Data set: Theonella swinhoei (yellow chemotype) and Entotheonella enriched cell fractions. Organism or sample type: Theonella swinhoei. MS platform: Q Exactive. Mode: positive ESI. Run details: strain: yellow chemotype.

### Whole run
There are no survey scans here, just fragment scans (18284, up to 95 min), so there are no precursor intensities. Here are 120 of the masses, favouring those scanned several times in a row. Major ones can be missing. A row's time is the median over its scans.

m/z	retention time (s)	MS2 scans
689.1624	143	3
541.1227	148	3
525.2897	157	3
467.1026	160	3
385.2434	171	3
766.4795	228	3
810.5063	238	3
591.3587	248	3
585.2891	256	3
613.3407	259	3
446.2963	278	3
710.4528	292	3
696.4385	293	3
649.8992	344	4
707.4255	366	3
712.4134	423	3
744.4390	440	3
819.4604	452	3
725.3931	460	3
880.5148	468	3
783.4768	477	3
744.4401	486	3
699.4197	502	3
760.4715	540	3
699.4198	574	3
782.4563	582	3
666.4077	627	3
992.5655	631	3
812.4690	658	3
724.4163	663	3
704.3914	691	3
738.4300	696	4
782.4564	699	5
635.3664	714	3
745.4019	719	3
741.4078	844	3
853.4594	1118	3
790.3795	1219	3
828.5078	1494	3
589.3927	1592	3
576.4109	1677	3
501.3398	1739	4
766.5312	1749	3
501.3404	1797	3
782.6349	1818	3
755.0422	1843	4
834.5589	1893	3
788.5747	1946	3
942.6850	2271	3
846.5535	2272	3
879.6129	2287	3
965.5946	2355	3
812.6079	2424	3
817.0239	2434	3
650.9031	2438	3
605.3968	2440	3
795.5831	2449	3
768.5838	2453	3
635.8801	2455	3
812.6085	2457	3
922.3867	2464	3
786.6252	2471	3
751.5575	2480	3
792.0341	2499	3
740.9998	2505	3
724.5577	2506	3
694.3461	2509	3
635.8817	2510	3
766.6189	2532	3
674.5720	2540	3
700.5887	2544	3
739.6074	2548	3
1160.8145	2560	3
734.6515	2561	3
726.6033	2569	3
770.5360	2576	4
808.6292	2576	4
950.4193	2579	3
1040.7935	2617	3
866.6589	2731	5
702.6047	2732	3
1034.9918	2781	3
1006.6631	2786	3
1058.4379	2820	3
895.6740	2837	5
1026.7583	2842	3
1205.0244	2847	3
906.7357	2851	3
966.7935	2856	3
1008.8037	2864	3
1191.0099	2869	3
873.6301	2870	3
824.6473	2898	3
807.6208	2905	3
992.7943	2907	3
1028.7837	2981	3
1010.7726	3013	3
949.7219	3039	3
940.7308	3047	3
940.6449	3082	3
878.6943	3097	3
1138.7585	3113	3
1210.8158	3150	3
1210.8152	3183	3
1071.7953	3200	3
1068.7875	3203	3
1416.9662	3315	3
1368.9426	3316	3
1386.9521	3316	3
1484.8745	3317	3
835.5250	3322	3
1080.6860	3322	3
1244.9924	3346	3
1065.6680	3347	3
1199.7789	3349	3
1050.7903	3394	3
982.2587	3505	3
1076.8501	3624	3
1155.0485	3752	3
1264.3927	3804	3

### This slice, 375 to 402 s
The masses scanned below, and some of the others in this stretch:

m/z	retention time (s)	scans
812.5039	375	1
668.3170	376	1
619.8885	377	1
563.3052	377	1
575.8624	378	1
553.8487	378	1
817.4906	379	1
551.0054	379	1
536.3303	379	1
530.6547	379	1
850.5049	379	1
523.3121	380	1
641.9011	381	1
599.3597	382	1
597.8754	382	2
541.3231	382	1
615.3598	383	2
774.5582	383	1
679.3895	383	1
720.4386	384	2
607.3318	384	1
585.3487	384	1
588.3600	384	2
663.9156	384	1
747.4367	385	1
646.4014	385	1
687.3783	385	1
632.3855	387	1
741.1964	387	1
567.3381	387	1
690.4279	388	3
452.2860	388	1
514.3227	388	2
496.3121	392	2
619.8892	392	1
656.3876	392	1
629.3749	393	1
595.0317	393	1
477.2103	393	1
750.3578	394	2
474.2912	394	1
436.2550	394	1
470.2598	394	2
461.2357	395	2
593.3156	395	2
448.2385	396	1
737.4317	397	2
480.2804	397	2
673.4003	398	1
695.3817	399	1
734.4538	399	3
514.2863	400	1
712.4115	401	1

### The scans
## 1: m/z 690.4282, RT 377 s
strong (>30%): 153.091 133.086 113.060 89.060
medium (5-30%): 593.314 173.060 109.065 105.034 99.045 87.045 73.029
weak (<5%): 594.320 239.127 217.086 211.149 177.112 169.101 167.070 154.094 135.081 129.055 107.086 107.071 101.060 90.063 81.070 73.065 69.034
Small ions: 89.060 C4H9O2+, 87.045 C4H7O2+, 73.029 C3H5O2+.

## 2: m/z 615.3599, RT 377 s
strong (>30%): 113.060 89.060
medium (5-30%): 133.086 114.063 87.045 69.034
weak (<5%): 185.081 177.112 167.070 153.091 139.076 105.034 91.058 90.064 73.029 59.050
Tentative formulas, best first: C28H55O14+ 0.21. Small ions: 89.060 C4H9O2+, 87.045 C4H7O2+.

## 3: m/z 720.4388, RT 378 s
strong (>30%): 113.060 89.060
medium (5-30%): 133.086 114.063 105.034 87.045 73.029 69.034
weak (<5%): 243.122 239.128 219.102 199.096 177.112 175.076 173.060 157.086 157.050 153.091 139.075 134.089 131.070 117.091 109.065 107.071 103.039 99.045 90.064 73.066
Tentatively C=C(C)C(=O)OCCOCCOCCOCCOCCOCCOCCOCCOCCOCCOCCOCCOCCOCCO (C32H62O16, [M+NH4]+).
Possible structures for C32H62O16 [M+NH4]+ (probability):
51% C=C(C)C(=O)OCCOCCOCCOCCOCCOCCOCCOCCOCCOCCOCCOCCOCCOCCO
49% other
Peaks:
69.034 = C4H5O+
73.029 = C3H5O2+
87.045 = C4H7O2+
89.060 = C4H9O2+
105.034 = C7H5O+
113.060 = C6H9O2+

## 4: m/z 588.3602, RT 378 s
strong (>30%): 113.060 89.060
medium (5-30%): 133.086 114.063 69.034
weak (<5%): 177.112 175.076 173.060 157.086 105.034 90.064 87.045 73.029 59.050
C26H54NO13+; most likely C26H50O13 as [M+NH4]+. No structure assigned.
Possible structures for C26H50O13 [M+NH4]+ (probability):
60% C=C(C)C(=O)OCCOCCOCCOCCOCCOCCOCCOCCOCCOCCOCCO
40% other
Peaks:
69.034 = C4H5O+
87.045 = C4H7O2+
89.060 = C4H9O2+
113.060 = C6H9O2+

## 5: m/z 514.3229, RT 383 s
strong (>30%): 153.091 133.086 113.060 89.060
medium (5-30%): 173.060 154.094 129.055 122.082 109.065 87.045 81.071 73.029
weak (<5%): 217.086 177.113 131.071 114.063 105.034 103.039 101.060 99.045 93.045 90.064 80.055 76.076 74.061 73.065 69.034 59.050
Best ion formula, uncertain: C23H48NO11+. This spectrum alone may not be enough to confirm it.
Peaks:
73.029 = C3H5O2+
81.071 = C6H9+
87.045 = C4H7O2+
89.060 = C4H9O2+
101.060 = C5H9O2+
103.039 = C4H7O3+
105.034 = C7H5O+
109.065 = C7H9O+
113.060 = C6H9O2+
129.055 = C6H9O3+
153.091 = C9H13O2+

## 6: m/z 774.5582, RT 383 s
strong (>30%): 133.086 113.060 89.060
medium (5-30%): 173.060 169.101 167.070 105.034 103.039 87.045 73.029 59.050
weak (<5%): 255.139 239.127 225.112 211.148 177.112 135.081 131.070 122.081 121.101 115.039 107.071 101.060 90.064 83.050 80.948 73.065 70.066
Small ions: 103.039 C4H7O3+, 89.060 C4H9O2+, 87.045 C4H7O2+, 73.029 C3H5O2+, 59.050 C3H7O+.

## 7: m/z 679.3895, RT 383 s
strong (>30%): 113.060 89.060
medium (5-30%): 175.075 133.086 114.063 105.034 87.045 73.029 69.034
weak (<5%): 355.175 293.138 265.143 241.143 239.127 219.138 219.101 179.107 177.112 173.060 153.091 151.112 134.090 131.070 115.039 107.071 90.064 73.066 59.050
Tentative formulas, best first: C33H59O14+ 0.15. Small ions: 89.060 C4H9O2+, 87.045 C4H7O2+, 73.029 C3H5O2+.

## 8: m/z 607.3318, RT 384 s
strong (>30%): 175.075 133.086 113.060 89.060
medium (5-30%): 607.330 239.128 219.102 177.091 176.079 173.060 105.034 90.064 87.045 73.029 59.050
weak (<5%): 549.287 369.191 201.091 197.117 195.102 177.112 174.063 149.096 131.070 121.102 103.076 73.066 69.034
Tentative formulas, best first: C29H51O13+ 0.17. Small ions: 89.060 C4H9O2+, 87.045 C4H7O2+, 73.029 C3H5O2+, 59.050 C3H7O+.

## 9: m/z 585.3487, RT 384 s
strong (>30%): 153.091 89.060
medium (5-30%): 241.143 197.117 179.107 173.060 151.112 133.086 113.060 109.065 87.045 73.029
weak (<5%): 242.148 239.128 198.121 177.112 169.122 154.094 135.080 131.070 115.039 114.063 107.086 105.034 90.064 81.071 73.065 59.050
Tentative formulas, best first: C27H53O13+ 0.16. Small ions: 89.060 C4H9O2+, 87.045 C4H7O2+, 73.029 C3H5O2+.

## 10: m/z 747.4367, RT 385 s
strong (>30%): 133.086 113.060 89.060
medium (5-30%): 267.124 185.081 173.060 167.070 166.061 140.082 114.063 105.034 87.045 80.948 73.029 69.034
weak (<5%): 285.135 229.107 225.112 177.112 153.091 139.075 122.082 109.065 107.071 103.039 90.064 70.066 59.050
Best ion formula, uncertain: C34H67O17+. Another ion of the same compound would help confirm this.
Peaks:
59.050 = C3H7O+
69.034 = C4H5O+
73.029 = C3H5O2+
87.045 = C4H7O2+
89.060 = C4H9O2+
105.034 = C7H5O+
113.060 = C6H9O2+
167.070 = C9H11O3+
177.112 = C8H17O4+
185.081 = C9H13O4+
267.124 = C14H19O5+
285.135 = C14H21O6+

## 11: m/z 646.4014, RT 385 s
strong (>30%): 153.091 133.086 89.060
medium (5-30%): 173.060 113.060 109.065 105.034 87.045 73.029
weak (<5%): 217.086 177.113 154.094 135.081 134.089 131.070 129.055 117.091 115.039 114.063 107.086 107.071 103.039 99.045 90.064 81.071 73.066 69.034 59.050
Small ions: 89.060 C4H9O2+, 87.045 C4H7O2+, 73.029 C3H5O2+.

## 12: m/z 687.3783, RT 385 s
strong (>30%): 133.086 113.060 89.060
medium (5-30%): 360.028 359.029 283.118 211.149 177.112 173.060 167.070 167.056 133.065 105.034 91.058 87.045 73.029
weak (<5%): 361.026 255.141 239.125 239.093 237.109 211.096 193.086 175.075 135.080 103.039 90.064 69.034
Tentative formulas, best first: C35H59O11S+ 0.14. Small ions: 89.060 C4H9O2+, 87.045 C4H7O2+, 73.029 C3H5O2+.

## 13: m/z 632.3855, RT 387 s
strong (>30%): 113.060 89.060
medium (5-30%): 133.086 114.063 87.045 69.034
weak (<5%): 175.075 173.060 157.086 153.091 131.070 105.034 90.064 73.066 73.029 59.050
C28H58NO14+; most likely C28H54O14 as [M+NH4]+. No structure assigned.
Possible structures for C28H54O14 [M+NH4]+ (probability):
59% C=C(C)C(=O)OCCOCCOCCOCCOCCOCCOCCOCCOCCOCCOCCOCCO
41% other
Peaks:
69.034 = C4H5O+
87.045 = C4H7O2+
89.060 = C4H9O2+
113.060 = C6H9O2+

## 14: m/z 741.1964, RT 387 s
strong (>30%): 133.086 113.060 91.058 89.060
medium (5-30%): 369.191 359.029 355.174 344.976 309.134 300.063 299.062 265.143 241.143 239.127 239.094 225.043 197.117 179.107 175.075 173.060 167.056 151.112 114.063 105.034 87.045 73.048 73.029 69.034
Small ions: 89.060 C4H9O2+, 87.045 C4H7O2+, 73.029 C3H5O2+.

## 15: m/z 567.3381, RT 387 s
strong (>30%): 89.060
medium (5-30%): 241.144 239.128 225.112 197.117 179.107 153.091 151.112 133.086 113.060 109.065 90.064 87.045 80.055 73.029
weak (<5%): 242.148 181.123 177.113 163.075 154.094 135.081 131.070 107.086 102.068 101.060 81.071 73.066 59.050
Tentative formulas, best first: C27H51O12+ 0.18. Small ions: 89.060 C4H9O2+, 87.045 C4H7O2+, 73.029 C3H5O2+.

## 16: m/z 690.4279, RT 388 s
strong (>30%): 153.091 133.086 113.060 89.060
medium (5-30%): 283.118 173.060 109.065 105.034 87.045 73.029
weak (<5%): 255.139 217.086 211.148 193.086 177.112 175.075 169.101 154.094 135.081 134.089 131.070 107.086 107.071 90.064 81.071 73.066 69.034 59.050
Small ions: 89.060 C4H9O2+, 87.045 C4H7O2+, 73.029 C3H5O2+.

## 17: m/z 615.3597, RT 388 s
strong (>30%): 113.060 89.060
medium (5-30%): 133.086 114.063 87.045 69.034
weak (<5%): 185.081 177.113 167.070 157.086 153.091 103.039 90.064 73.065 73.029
Best ion formula, uncertain: C28H55O14+. Another ion of the same compound would help confirm this.
Peaks:
69.034 = C4H5O+
87.045 = C4H7O2+
89.060 = C4H9O2+
113.060 = C6H9O2+

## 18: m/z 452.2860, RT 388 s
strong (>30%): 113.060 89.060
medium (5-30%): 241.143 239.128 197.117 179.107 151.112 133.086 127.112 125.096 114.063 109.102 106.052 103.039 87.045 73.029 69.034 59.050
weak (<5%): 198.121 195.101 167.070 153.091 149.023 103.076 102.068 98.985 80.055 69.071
Tentative formulas, best first: C21H42NO9+ 0.46. Small ions: 89.060 C4H9O2+, 87.045 C4H7O2+, 73.029 C3H5O2+, 59.050 C3H7O+.

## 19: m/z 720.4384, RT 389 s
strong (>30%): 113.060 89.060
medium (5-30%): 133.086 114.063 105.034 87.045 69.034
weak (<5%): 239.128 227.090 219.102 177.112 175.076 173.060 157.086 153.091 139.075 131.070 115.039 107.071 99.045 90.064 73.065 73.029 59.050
Tentatively C=C(C)C(=O)OCCOCCOCCOCCOCCOCCOCCOCCOCCOCCOCCOCCOCCOCCO (C32H62O16, [M+NH4]+).
Possible structures for C32H62O16 [M+NH4]+ (probability):
52% C=C(C)C(=O)OCCOCCOCCOCCOCCOCCOCCOCCOCCOCCOCCOCCOCCOCCO
48% other
Peaks:
69.034 = C4H5O+
73.029 = C3H5O2+
87.045 = C4H7O2+
89.060 = C4H9O2+
105.034 = C7H5O+
113.060 = C6H9O2+

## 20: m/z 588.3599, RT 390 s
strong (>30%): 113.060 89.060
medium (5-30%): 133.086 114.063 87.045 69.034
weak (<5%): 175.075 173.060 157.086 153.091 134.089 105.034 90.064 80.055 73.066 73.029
C26H54NO13+; most likely C26H50O13 as [M+NH4]+. No structure assigned.
Possible structures for C26H50O13 [M+NH4]+ (probability):
60% C=C(C)C(=O)OCCOCCOCCOCCOCCOCCOCCOCCOCCOCCOCCO
40% other
Peaks:
69.034 = C4H5O+
87.045 = C4H7O2+
89.060 = C4H9O2+
113.060 = C6H9O2+

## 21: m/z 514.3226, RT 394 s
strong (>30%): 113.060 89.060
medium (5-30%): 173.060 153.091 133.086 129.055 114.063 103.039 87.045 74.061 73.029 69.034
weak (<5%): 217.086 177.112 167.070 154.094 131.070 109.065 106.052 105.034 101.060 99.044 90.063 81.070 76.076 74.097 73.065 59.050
Best ion formula, uncertain: C23H48NO11+. This spectrum alone may not be enough to confirm it.
Peaks:
69.034 = C4H5O+
73.029 = C3H5O2+
87.045 = C4H7O2+
89.060 = C4H9O2+
103.039 = C4H7O3+
105.034 = C7H5O+
113.060 = C6H9O2+
129.055 = C6H9O3+
153.091 = C9H13O2+

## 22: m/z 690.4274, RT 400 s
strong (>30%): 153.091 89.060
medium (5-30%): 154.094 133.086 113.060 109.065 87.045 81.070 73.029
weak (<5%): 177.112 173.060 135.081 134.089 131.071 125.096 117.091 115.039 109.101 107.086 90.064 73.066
Small ions: 89.060 C4H9O2+, 87.045 C4H7O2+, 73.029 C3H5O2+.

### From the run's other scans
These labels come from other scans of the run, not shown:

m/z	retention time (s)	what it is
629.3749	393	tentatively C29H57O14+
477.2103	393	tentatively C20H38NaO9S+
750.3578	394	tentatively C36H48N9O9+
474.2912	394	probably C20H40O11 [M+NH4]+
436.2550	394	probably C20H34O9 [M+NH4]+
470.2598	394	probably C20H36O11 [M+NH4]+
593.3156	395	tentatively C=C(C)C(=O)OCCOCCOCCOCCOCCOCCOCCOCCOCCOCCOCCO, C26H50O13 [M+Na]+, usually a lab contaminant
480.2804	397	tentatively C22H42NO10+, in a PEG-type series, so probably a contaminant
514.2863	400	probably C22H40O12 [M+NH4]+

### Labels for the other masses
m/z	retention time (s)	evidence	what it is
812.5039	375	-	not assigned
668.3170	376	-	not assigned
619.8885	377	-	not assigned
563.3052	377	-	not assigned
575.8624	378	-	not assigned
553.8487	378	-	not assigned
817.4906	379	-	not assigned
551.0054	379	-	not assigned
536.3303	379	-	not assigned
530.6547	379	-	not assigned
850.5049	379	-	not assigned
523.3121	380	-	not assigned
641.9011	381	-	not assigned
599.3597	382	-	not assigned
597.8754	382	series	likely an ethoxylated polymer, one of a series with steps of C2H4O
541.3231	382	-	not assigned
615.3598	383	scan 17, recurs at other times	tentatively C28H55O14+ (perhaps background, or a peak's tail)
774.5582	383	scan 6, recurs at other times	not assigned (perhaps background, or a peak's tail)
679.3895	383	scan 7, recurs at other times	not assigned (perhaps background, or a peak's tail)
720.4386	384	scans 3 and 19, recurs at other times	tentatively C=C(C)C(=O)OCCOCCOCCOCCOCCOCCOCCOCCOCCOCCOCCOCCOCCOCCO, C32H62O16 [M+NH4]+, usually a lab contaminant (perhaps background, or a peak's tail)
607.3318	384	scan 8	not assigned
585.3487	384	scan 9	not assigned
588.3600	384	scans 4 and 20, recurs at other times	probably C26H50O13 [M+NH4]+ (perhaps background, or a peak's tail)
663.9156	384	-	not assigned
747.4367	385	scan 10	tentatively C34H67O17+
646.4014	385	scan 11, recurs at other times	not assigned (perhaps background, or a peak's tail)
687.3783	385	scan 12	not assigned
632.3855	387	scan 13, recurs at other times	probably C28H54O14 [M+NH4]+ (perhaps background, or a peak's tail)
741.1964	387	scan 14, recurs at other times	not assigned (perhaps background, or a peak's tail)
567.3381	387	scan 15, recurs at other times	not assigned (perhaps background, or a peak's tail)
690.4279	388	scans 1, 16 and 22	not assigned
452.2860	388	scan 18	not assigned
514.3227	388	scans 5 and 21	tentatively C23H48NO11+
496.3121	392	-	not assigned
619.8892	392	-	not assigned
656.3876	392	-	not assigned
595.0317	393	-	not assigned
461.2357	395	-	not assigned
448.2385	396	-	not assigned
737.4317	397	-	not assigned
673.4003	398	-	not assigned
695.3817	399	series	likely an ethoxylated polymer, one of a series with steps of C2H4O
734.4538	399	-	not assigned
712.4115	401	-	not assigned